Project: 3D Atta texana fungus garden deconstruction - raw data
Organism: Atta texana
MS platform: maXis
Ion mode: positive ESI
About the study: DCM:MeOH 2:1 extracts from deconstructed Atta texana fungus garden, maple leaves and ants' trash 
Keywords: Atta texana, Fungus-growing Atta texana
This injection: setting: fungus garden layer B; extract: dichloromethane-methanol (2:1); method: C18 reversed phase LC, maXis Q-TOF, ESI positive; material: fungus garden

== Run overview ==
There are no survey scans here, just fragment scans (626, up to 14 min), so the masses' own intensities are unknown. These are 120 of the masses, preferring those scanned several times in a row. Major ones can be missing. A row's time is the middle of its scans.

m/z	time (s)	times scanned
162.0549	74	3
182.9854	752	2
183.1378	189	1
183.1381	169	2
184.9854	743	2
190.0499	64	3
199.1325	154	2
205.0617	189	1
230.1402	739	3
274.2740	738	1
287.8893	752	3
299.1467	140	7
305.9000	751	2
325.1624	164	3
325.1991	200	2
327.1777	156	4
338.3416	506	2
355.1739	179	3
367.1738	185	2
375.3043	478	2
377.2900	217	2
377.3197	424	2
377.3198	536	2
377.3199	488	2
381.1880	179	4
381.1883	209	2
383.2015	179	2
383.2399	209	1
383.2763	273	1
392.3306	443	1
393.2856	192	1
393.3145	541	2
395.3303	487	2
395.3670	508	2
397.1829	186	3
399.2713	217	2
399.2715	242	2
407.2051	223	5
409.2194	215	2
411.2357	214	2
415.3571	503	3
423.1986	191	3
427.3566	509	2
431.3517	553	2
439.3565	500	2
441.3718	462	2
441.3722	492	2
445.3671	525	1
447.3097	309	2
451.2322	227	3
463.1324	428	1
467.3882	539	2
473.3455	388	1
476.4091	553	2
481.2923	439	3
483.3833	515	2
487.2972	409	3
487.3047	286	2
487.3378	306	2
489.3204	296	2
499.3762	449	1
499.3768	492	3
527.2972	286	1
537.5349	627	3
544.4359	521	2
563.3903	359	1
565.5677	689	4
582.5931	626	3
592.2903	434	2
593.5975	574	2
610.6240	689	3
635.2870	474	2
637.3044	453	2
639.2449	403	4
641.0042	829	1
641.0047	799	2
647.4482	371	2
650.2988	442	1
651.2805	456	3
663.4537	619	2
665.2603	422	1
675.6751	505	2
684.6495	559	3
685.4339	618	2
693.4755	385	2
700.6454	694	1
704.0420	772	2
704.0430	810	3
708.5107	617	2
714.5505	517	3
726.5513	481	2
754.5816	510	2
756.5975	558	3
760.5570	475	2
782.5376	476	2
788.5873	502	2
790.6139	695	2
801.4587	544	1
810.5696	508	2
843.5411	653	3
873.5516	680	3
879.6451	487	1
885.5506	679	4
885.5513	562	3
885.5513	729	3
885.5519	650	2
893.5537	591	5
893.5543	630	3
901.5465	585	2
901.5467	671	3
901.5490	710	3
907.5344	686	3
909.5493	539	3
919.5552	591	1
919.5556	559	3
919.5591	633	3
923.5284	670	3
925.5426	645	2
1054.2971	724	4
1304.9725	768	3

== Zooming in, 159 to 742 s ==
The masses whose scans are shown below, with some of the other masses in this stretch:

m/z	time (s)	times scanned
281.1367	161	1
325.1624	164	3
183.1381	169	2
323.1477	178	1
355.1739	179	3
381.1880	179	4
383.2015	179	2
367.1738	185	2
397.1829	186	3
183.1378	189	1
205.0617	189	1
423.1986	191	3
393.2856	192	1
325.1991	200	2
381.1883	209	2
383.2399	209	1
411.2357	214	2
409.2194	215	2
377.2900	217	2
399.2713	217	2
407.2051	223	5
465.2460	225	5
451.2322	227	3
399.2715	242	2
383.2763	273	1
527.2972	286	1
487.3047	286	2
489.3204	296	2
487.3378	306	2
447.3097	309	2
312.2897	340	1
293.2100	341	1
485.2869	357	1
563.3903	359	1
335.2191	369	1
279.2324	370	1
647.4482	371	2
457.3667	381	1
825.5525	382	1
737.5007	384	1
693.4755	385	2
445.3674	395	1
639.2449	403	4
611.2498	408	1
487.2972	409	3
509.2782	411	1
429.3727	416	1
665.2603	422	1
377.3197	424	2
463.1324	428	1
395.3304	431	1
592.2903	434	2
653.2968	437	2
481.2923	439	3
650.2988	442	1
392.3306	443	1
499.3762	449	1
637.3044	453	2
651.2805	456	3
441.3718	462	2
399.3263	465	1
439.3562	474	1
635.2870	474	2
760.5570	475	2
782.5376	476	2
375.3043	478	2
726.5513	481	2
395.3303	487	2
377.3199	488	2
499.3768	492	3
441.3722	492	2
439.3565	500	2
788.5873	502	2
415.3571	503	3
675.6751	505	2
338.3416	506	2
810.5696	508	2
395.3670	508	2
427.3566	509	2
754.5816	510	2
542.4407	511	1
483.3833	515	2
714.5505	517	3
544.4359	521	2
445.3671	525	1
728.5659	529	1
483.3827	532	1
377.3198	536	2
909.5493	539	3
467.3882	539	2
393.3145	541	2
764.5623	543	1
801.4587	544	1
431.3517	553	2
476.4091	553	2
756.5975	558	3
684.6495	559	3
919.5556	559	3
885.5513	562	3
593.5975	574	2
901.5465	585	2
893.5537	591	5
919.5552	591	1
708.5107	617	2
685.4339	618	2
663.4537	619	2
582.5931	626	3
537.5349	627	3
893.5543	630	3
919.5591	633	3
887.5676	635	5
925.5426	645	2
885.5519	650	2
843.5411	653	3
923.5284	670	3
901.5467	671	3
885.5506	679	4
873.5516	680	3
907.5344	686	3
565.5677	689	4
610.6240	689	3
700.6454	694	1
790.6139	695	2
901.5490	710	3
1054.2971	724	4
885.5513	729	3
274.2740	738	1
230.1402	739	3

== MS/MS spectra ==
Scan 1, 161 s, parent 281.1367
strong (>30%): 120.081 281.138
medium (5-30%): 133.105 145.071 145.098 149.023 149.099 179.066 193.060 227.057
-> By mass alone: 120.081 C8H10N+. Possible markers: 120.081 (phenylalanine immonium). No confident formula. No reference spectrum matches.

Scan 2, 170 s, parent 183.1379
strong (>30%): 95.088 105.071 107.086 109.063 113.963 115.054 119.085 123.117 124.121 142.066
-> Likely formula C11H18O2 ([M+H]+, ion C11H19O2+).

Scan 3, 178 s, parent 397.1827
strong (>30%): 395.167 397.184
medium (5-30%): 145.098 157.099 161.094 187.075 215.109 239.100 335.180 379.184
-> Ion formula probably C20H29O8+. This scan alone may not settle the call.

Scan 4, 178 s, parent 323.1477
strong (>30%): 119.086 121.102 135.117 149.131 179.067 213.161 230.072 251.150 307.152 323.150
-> Ion formula probably C17H23O6+. Some main peaks are unassigned, so the spectrum may be mixed.

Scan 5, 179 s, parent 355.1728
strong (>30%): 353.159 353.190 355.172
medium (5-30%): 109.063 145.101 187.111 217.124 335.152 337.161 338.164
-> Ion formula probably C16H28NaO7+. This scan alone may not settle the call.

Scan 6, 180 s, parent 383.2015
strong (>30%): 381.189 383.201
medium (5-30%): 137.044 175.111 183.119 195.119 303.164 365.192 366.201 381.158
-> Neutral losses: H2O to 365.192. No confident formula. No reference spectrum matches.

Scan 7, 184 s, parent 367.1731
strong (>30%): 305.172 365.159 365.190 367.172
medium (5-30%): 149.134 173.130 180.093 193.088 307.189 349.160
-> No confident formula. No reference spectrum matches.

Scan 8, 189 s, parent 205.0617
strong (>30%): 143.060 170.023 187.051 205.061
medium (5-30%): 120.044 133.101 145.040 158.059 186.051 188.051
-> Likely formula C10H8N2O3 ([M+H]+, ion C10H9N2O3+). This scan alone may not settle the call. (p = 0.80).
Assigned peaks: 120.044 = C7H6NO+; 143.060 = C9H7N2+; 145.040 = C8H5N2O+; 205.061 = C10H9N2O3+ (precursor)

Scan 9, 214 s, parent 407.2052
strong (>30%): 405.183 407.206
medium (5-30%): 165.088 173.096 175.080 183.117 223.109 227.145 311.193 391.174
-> Ion formula probably C22H31O7+. This scan alone may not settle the call.

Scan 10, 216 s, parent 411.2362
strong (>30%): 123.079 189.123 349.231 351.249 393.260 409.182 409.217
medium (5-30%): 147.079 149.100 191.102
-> Ion formula probably C22H35O7+.

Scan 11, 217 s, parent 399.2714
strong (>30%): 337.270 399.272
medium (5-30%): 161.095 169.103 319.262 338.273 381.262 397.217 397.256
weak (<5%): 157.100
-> Likely formula C20H40O6 ([M+Na]+, ion C20H40NaO6+). This scan alone may not settle the call. (p = 0.83).
Assigned peaks: 319.262 = C19H36NaO2+; 337.270 = C19H38NaO3+; 381.262 = C20H38NaO5+; 399.272 = C20H40NaO6+ (precursor)

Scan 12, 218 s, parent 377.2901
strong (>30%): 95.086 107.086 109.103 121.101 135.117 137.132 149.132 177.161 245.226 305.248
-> Comes out with scan 11, and together they fit one molecule, C20H40O6, as [M+Na]+ there and [M+H]+ here. So this ion is probably C20H41O6+.
Assigned peaks: 95.086 = C7H11+; 107.086 = C8H11+; 121.101 = C9H13+; 135.117 = C10H15+; 137.132 = C10H17+; 149.132 = C11H17+; 245.226 = C18H29+; 305.248 = C20H33O2+

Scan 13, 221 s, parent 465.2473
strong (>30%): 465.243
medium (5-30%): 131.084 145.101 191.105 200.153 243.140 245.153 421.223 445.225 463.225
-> Ion formula probably C23H38NaO8+. This scan alone may not settle the call.

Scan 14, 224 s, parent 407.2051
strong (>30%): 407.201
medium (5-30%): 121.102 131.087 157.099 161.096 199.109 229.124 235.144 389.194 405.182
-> Ion formula probably C20H32NaO7+. This scan alone may not settle the call.

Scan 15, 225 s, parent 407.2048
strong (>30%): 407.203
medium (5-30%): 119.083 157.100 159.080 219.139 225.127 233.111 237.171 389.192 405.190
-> Ion formula probably C20H32NaO7+. This scan alone may not settle the call.

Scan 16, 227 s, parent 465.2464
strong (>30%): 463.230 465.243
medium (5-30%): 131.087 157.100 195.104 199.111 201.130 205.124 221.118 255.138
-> Ion formula probably C23H38NaO8+. This scan alone may not settle the call.

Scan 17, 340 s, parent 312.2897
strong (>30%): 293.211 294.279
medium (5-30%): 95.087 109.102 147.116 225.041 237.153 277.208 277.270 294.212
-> Ion formula probably C19H38NO2+. Some main peaks are unassigned, so the spectrum may be mixed.

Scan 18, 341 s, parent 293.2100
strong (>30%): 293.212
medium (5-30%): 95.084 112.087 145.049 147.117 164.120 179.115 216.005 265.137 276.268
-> Ion formula probably C18H29O3+. This scan alone may not settle the call.

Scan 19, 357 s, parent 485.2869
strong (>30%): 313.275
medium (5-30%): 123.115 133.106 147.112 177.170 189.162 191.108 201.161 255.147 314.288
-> Ion formula probably C27H42NaO6+. (p = 0.78).
Assigned peaks: 313.275 = C19H37O3+

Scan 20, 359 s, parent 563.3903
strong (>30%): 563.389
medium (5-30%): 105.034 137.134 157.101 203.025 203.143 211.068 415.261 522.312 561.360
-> Composition C31H56NaO7+; not identified further. This ion alone may not settle the call.

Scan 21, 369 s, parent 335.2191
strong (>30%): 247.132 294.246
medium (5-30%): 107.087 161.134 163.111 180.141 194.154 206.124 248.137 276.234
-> Ion formula probably C18H32NaO4+. This scan alone may not settle the call.

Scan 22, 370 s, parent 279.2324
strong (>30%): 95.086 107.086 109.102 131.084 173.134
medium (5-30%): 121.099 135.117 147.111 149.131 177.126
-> Composition C18H31O2+; not identified further. This scan alone may not settle the call.

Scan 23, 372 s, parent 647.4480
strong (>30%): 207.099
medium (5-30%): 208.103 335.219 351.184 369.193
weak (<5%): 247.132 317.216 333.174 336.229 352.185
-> Ion formula probably C36H64NaO8+. (p = 0.59).
Assigned peaks: 207.099 = C10H16NaO3+; 335.219 = C18H32NaO4+

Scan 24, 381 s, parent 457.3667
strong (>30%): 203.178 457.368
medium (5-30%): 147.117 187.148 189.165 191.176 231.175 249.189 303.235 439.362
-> Composition C30H49O3+; not identified further.

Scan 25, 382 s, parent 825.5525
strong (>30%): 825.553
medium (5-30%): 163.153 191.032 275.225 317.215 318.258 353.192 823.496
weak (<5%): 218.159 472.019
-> Ion formula probably C40H82NaO15+. This ion alone may not settle the call.

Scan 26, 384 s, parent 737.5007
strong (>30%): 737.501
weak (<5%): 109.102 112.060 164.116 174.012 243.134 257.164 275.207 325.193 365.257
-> Ion formula probably C36H74NaO13+. This ion alone may not settle the call.

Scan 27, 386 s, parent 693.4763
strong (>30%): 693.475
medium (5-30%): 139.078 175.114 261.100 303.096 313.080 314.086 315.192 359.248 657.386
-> Ion formula probably C34H70NaO12+. This ion alone may not settle the call.

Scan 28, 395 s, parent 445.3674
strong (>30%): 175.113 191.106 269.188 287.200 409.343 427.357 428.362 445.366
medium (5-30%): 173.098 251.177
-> Ion formula probably C29H49O3+. This scan alone may not settle the call. (p = 0.88).
Assigned peaks: 191.106 = C12H15O2+; 287.200 = C19H27O2+; 427.357 = C29H47O2+; 445.366 = C29H49O3+ (precursor)

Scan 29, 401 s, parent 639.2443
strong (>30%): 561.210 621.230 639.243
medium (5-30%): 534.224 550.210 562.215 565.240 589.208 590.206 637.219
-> Ion formula probably C35H35N4O8+. (p = 0.83).
Assigned peaks: 534.224 = C29H32N3O7+; 550.210 = C33H30N2O6+•; 589.208 = C34H29N4O6+; 639.243 = C35H35N4O8+ (precursor)
Chance of each structure for C35H34N4O8 [M+H]+: CCC1=C(C)c2cc3[nH]c(cc4nc(c5c6[nH]c(cc1n2)c(C)c6C(=O)C5(O)C(=O)OC)C(C=CC(=O)O)=C4C)c(C)c3C(O)CO (in silico) 5%; C=Cc1c(C)c2cc3nc(c4c5[nH]c(cc6nc(cc1[nH]2)C(C)(O)C6(O)CC)c(C)c5C(=O)C4(O)C(=O)OC)C(C=CC(=O)O)=C3C (in silico) 5%; something else 90%

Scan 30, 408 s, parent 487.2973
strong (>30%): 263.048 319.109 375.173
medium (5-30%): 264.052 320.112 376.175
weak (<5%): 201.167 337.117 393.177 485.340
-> [M+H]+ of C29H43O4P; best candidate, uncertain: CC(C)(C)c1cc2c(c(C(C)(C)C)c1)OP(=O)(O)Oc1c(cc(C(C)(C)C)cc1C(C)(C)C)C2. This scan alone may not settle the call. (p = 0.52).
Assigned peaks: 319.109 = C17H20O4P+; 375.173 = C21H28O4P+
Chance of each structure for C29H43O4P [M+H]+: CC(C)(C)c1cc2c(c(C(C)(C)C)c1)OP(=O)(O)Oc1c(cc(C(C)(C)C)cc1C(C)(C)C)C2 52%; something else 48%

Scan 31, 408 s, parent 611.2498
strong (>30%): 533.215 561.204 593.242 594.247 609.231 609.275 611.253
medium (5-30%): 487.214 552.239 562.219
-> Ion formula probably C34H35N4O7+.

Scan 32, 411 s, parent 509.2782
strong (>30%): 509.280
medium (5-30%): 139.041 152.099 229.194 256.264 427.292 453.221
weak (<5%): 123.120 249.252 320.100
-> Comes out with scan 30, and the two masses fit one molecule, C29H43O4P, as [M+H]+ there and [M+Na]+ here. The ion is then C29H43NaO4P+.

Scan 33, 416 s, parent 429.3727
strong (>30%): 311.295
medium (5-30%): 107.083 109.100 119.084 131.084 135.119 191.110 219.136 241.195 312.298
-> Ion formula probably C29H49O2+.

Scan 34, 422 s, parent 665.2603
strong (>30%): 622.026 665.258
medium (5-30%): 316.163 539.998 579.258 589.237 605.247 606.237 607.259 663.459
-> Neutral losses: C3H2O3 to 579.258. No confident formula. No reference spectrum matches.

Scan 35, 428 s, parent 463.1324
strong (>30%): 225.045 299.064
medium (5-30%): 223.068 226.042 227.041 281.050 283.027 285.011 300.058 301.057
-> Reads as siloxane background ion. (p = 0.95)

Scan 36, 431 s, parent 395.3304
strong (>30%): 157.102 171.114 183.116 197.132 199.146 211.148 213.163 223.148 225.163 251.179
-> Ion formula probably C28H43O+. This ion alone may not settle the call. (p = 0.90).
Assigned peaks: 157.102 = C12H13+; 183.116 = C14H15+; 197.132 = C15H17+; 211.148 = C16H19+; 213.163 = C16H21+; 223.148 = C17H19+; 225.163 = C17H21+; 251.179 = C19H23+

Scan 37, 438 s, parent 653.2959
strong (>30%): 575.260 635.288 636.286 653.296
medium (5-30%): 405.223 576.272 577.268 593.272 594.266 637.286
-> Ion formula probably C37H41N4O7+. (p = 0.57).
Assigned peaks: 405.223 = C30H29O+; 575.260 = C32H37N3O7+•; 577.268 = C36H37N2O5+; 593.272 = C35H37N4O5+; 635.288 = C37H39N4O6+; 653.296 = C37H41N4O7+ (precursor)
Chance of each structure for C37H40N4O7 [M+H]+: Haplophytine, COc1c(C23CCN(C)C4(CCC(=O)N4c4c(O)cccc42)C3=O)cc2c(c1OC)N(C)C1C=CC34CCCN5CCC21C53OC(=O)C4 19%; something else 81%

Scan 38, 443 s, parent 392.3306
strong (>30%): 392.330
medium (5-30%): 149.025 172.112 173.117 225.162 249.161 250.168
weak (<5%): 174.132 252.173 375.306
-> Ion formula probably C28H42N+. This ion alone may not settle the call.

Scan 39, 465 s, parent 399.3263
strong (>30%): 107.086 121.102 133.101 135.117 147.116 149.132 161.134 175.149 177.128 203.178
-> Ion formula probably C27H43O2+. (p = 0.82).
Assigned peaks: 107.086 = C8H11+; 121.102 = C9H13+; 133.101 = C10H13+; 135.117 = C10H15+; 147.116 = C11H15+; 149.132 = C11H17+; 177.128 = C12H17O+

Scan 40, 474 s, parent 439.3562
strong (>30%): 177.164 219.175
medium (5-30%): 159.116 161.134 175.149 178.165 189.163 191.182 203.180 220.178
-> Composition C30H47O2+; not identified further. This scan alone may not settle the call. (p = 0.98).
Assigned peaks: 159.116 = C12H15+; 177.164 = C13H21+; 189.163 = C14H21+; 203.180 = C15H23+; 219.175 = C15H23O+

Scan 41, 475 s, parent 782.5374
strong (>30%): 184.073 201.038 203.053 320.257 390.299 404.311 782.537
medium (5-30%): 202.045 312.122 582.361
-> No confident formula. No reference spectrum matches.

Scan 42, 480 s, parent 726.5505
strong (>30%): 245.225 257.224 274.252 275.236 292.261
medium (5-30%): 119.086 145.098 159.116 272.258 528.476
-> Likely formula C41H75NO9 ([M+H]+, ion C41H76NO9+). (p = 0.94).
Assigned peaks: 159.116 = C12H15+; 272.258 = C16H34NO2+; 274.252 = C19H32N+; 275.236 = C19H31O+; 528.476 = C35H62NO2+

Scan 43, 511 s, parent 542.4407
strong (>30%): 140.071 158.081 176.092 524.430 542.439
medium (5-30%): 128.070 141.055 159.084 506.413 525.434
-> Level 4: C31H59NO6 | [M+H]+.
Assigned peaks: 128.070 = C6H10NO2+; 140.071 = C7H10NO2+; 141.055 = C7H9O3+; 158.081 = C7H12NO3+; 176.092 = C7H14NO4+; 524.430 = C31H58NO5+; 542.439 = C31H60NO6+ (precursor)

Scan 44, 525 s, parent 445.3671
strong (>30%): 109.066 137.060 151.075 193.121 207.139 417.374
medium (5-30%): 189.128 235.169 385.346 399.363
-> Ion formula probably C29H49O3+. (p = 0.55).
Assigned peaks: 137.060 = C8H9O2+; 151.075 = C9H11O2+; 189.128 = C13H17O+; 207.139 = C13H19O2+; 235.169 = C15H23O2+; 385.346 = C27H45O+; 399.363 = C28H47O+; 417.374 = C28H49O2+

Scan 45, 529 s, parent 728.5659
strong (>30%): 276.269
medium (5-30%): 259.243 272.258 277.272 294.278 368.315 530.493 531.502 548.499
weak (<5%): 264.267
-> Lipid HexCer 35:2;O3 (C41H77NO9, [M+H]+); chains and positions are not fixed. (p = 0.95).
Assigned peaks: 264.267 = C18H34N+; 272.258 = C16H34NO2+; 276.269 = C19H34N+; 294.278 = C19H36NO+; 368.315 = C22H42NO3+; 530.493 = C35H64NO2+

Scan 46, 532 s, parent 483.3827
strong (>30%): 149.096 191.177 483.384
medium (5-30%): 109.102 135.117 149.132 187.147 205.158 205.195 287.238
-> Likely formula C32H50O3 ([M+H]+, ion C32H51O3+). (p = 0.96).
Assigned peaks: 135.117 = C10H15+; 149.096 = C10H13O+; 149.132 = C11H17+; 187.147 = C14H19+; 205.158 = C14H21O+; 205.195 = C15H25+; 483.384 = C32H51O3+ (precursor)

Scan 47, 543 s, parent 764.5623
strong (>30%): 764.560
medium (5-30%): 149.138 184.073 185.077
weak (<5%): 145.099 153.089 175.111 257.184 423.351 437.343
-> Lipid: PC O-36:6 (C44H78NO7P, [M+H]+).
Assigned peaks: 184.073 = C5H15NO4P+; 423.351 = C29H45NO+•; 437.343 = C30H45O2+; 764.560 = C44H79NO7P+ (precursor)

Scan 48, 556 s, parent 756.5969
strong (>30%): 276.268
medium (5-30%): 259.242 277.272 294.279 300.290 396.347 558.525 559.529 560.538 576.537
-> Likely formula C43H81NO9 ([M+H]+, ion C43H82NO9+). (p = 1.00). Class: Sphingolipids.
Assigned peaks: 259.242 = C19H31+; 276.268 = C19H34N+; 294.279 = C19H36NO+; 300.290 = C18H38NO2+; 396.347 = C24H46NO3+; 558.525 = C37H68NO2+; 560.538 = C37H70NO2+; 576.537 = C37H70NO3+

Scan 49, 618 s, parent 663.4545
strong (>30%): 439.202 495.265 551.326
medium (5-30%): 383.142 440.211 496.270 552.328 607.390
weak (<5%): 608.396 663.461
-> Neutral formula C42H63O4P ([M+H]+); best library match Tris(2,4-di-tert-butylphenyl)phosphate, SMILES CC(C)(C)c1ccc(OP(=O)(Oc2ccc(C(C)(C)C)cc2C(C)(C)C)Oc2ccc(C(C)(C)C)cc2C(C)(C)C)c(C(C)(C)C)c1.
Assigned peaks: 383.142 = C22H24O4P+; 439.202 = C26H32O4P+; 495.265 = C30H40O4P+; 551.326 = C34H48O4P+; 607.390 = C38H56O4P+; 663.461 = C42H64O4P+ (precursor)

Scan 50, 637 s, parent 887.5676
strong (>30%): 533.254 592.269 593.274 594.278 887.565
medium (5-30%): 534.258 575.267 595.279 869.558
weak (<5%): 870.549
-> Likely formula C55H74N4O6 ([M+H]+, ion C55H75N4O6+). (p = 0.96).
Assigned peaks: 533.254 = C33H33N4O3+; 575.267 = C35H35N4O4+; 592.269 = C37H38NO6+; 593.274 = C35H37N4O5+; 869.558 = C55H73N4O5+; 887.565 = C55H75N4O6+ (precursor)

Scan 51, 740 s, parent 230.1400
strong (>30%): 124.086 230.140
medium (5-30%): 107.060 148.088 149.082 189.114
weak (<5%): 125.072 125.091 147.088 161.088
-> Composition C12H16N5+; not identified further. (p = 1.00).
Assigned peaks: 107.060 = C6H7N2+; 124.086 = C6H10N3+; 148.088 = C8H10N3+; 149.082 = C7H9N4+; 189.114 = C10H13N4+; 230.140 = C12H16N5+ (precursor)

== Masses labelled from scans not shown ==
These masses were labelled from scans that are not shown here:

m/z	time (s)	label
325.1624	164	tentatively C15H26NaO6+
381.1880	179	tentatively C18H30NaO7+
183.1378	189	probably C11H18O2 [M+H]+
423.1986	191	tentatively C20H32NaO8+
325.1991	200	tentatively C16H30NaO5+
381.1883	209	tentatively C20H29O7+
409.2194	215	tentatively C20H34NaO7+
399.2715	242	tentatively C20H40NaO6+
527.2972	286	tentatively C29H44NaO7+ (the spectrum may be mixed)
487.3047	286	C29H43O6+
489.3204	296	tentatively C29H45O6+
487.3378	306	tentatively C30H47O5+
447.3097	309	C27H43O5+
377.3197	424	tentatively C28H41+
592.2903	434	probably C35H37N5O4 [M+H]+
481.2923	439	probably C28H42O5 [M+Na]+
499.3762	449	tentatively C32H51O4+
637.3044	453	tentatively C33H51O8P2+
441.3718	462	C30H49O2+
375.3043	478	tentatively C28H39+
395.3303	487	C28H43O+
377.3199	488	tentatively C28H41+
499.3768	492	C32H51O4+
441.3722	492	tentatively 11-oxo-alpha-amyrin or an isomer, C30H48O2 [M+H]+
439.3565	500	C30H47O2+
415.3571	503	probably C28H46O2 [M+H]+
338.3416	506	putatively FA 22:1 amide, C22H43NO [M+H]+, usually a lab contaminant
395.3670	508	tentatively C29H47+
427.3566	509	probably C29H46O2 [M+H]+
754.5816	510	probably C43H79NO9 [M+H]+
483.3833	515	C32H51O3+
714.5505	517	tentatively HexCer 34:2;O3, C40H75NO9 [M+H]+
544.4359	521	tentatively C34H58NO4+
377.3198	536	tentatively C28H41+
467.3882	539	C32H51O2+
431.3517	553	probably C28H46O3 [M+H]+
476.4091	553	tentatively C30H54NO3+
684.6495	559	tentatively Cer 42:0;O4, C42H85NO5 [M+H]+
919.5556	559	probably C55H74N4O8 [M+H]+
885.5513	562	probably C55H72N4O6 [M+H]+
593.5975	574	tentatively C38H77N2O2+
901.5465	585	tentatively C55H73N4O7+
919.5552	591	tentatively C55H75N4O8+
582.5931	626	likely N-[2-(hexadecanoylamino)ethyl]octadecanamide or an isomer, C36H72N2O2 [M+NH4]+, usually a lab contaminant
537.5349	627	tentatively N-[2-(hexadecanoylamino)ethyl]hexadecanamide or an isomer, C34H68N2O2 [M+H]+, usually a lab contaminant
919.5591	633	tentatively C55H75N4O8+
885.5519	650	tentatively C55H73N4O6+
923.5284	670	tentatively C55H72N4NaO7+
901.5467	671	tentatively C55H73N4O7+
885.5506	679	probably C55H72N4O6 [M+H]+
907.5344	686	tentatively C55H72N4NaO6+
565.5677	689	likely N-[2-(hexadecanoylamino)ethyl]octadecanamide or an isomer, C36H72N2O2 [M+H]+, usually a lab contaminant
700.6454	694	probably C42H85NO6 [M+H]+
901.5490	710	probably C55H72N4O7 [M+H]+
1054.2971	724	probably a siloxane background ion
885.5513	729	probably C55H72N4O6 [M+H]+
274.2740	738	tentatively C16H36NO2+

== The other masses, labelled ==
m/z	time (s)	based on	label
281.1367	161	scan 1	no label
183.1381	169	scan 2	probably C11H18O2 [M+H]+
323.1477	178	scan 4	tentatively C17H23O6+ (the spectrum may be mixed)
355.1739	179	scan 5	tentatively C16H28NaO7+
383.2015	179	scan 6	no label
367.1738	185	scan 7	no label
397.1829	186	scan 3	tentatively C20H29O8+
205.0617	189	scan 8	probably C10H8N2O3 [M+H]+
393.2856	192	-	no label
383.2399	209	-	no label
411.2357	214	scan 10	tentatively C22H35O7+
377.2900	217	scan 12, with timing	probably [M+H]+ of the molecule that gives 399.2713 (C20H40O6)
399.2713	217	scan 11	probably C20H40O6 [M+Na]+
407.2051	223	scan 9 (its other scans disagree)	tentatively C22H31O7+
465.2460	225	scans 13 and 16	tentatively C23H38NaO8+
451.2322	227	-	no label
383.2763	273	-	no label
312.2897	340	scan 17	tentatively C19H38NO2+ (the spectrum may be mixed)
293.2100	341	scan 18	tentatively C18H29O3+
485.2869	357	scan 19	tentatively C27H42NaO6+
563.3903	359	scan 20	probably C31H56NaO7+
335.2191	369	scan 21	tentatively C18H32NaO4+
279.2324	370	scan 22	probably C18H31O2+
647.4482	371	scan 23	tentatively C36H64NaO8+
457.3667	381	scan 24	probably C30H49O3+
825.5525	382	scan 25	tentatively C40H82NaO15+
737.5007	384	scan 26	tentatively C36H74NaO13+
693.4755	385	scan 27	tentatively C34H70NaO12+
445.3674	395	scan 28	tentatively C29H49O3+
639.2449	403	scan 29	tentatively C35H35N4O8+
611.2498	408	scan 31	tentatively C34H35N4O7+
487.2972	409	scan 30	tentatively CC(C)(C)c1cc2c(c(C(C)(C)C)c1)OP(=O)(O)Oc1c(cc(C(C)(C)C)cc1C(C)(C)C)C2, C29H43O4P [M+H]+, usually a lab contaminant
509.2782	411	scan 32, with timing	probably [M+Na]+ of the molecule that gives 487.2972 (C29H43O4P), usually a lab contaminant
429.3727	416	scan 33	tentatively C29H49O2+
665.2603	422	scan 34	no label
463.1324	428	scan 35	probably a siloxane background ion
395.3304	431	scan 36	tentatively C28H43O+
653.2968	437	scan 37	tentatively C37H41N4O7+
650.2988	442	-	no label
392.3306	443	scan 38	tentatively C28H42N+
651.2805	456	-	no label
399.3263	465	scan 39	tentatively C27H43O2+
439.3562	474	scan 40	probably C30H47O2+
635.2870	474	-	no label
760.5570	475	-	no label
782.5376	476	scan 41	no label
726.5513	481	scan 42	probably C41H75NO9 [M+H]+
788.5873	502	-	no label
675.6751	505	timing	probably [2M+H]+ of the molecule that gives 338.3416 (putatively FA 22:1 amide), usually a lab contaminant
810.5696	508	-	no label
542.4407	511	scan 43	probably C31H59NO6 [M+H]+
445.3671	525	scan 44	tentatively C29H49O3+
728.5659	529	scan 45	HexCer 35:2;O3, C41H77NO9 [M+H]+
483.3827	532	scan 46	probably C32H50O3 [M+H]+
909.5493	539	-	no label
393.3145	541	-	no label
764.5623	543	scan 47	PC O-36:6, C44H78NO7P [M+H]+
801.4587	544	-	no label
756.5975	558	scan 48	probably C43H81NO9 [M+H]+
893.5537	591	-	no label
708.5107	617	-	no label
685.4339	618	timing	probably [M+Na]+ of the molecule that gives 663.4537 (putatively Tris(2,4-di-tert-butylphenyl)phosphate), usually a lab contaminant
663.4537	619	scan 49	putatively Tris(2,4-di-tert-butylphenyl)phosphate, C42H63O4P [M+H]+, usually a lab contaminant
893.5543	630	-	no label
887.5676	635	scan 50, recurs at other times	probably C55H74N4O6 [M+H]+ (perhaps background, or a peak's tail)
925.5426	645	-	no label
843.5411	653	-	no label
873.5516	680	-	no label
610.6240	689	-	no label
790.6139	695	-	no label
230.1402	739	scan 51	C12H16N5+

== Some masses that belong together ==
- At 217 s, 2 masses probably come from one molecule, C20H40O6: 399.2713 [M+Na]+ and 377.2900 [M+H]+.
- At 409 s, 2 masses probably come from one molecule, tentatively CC(C)(C)c1cc2c(c(C(C)(C)C)c1)OP(=O)(O)Oc1c(cc(C(C)(C)C)cc1C(C)(C)C)C2 (C29H43O4P), usually a lab contaminant: 487.2972 [M+H]+ and 509.2782 [M+Na]+.
- At 506 s, 2 masses probably come from one molecule, putatively FA 22:1 amide (C22H43NO), usually a lab contaminant: 338.3416 [M+H]+ and 675.6751 [2M+H]+.
- At 619 s, 2 masses probably come from one molecule, putatively Tris(2,4-di-tert-butylphenyl)phosphate (C42H63O4P), usually a lab contaminant: 663.4537 [M+H]+ and 685.4339 [M+Na]+.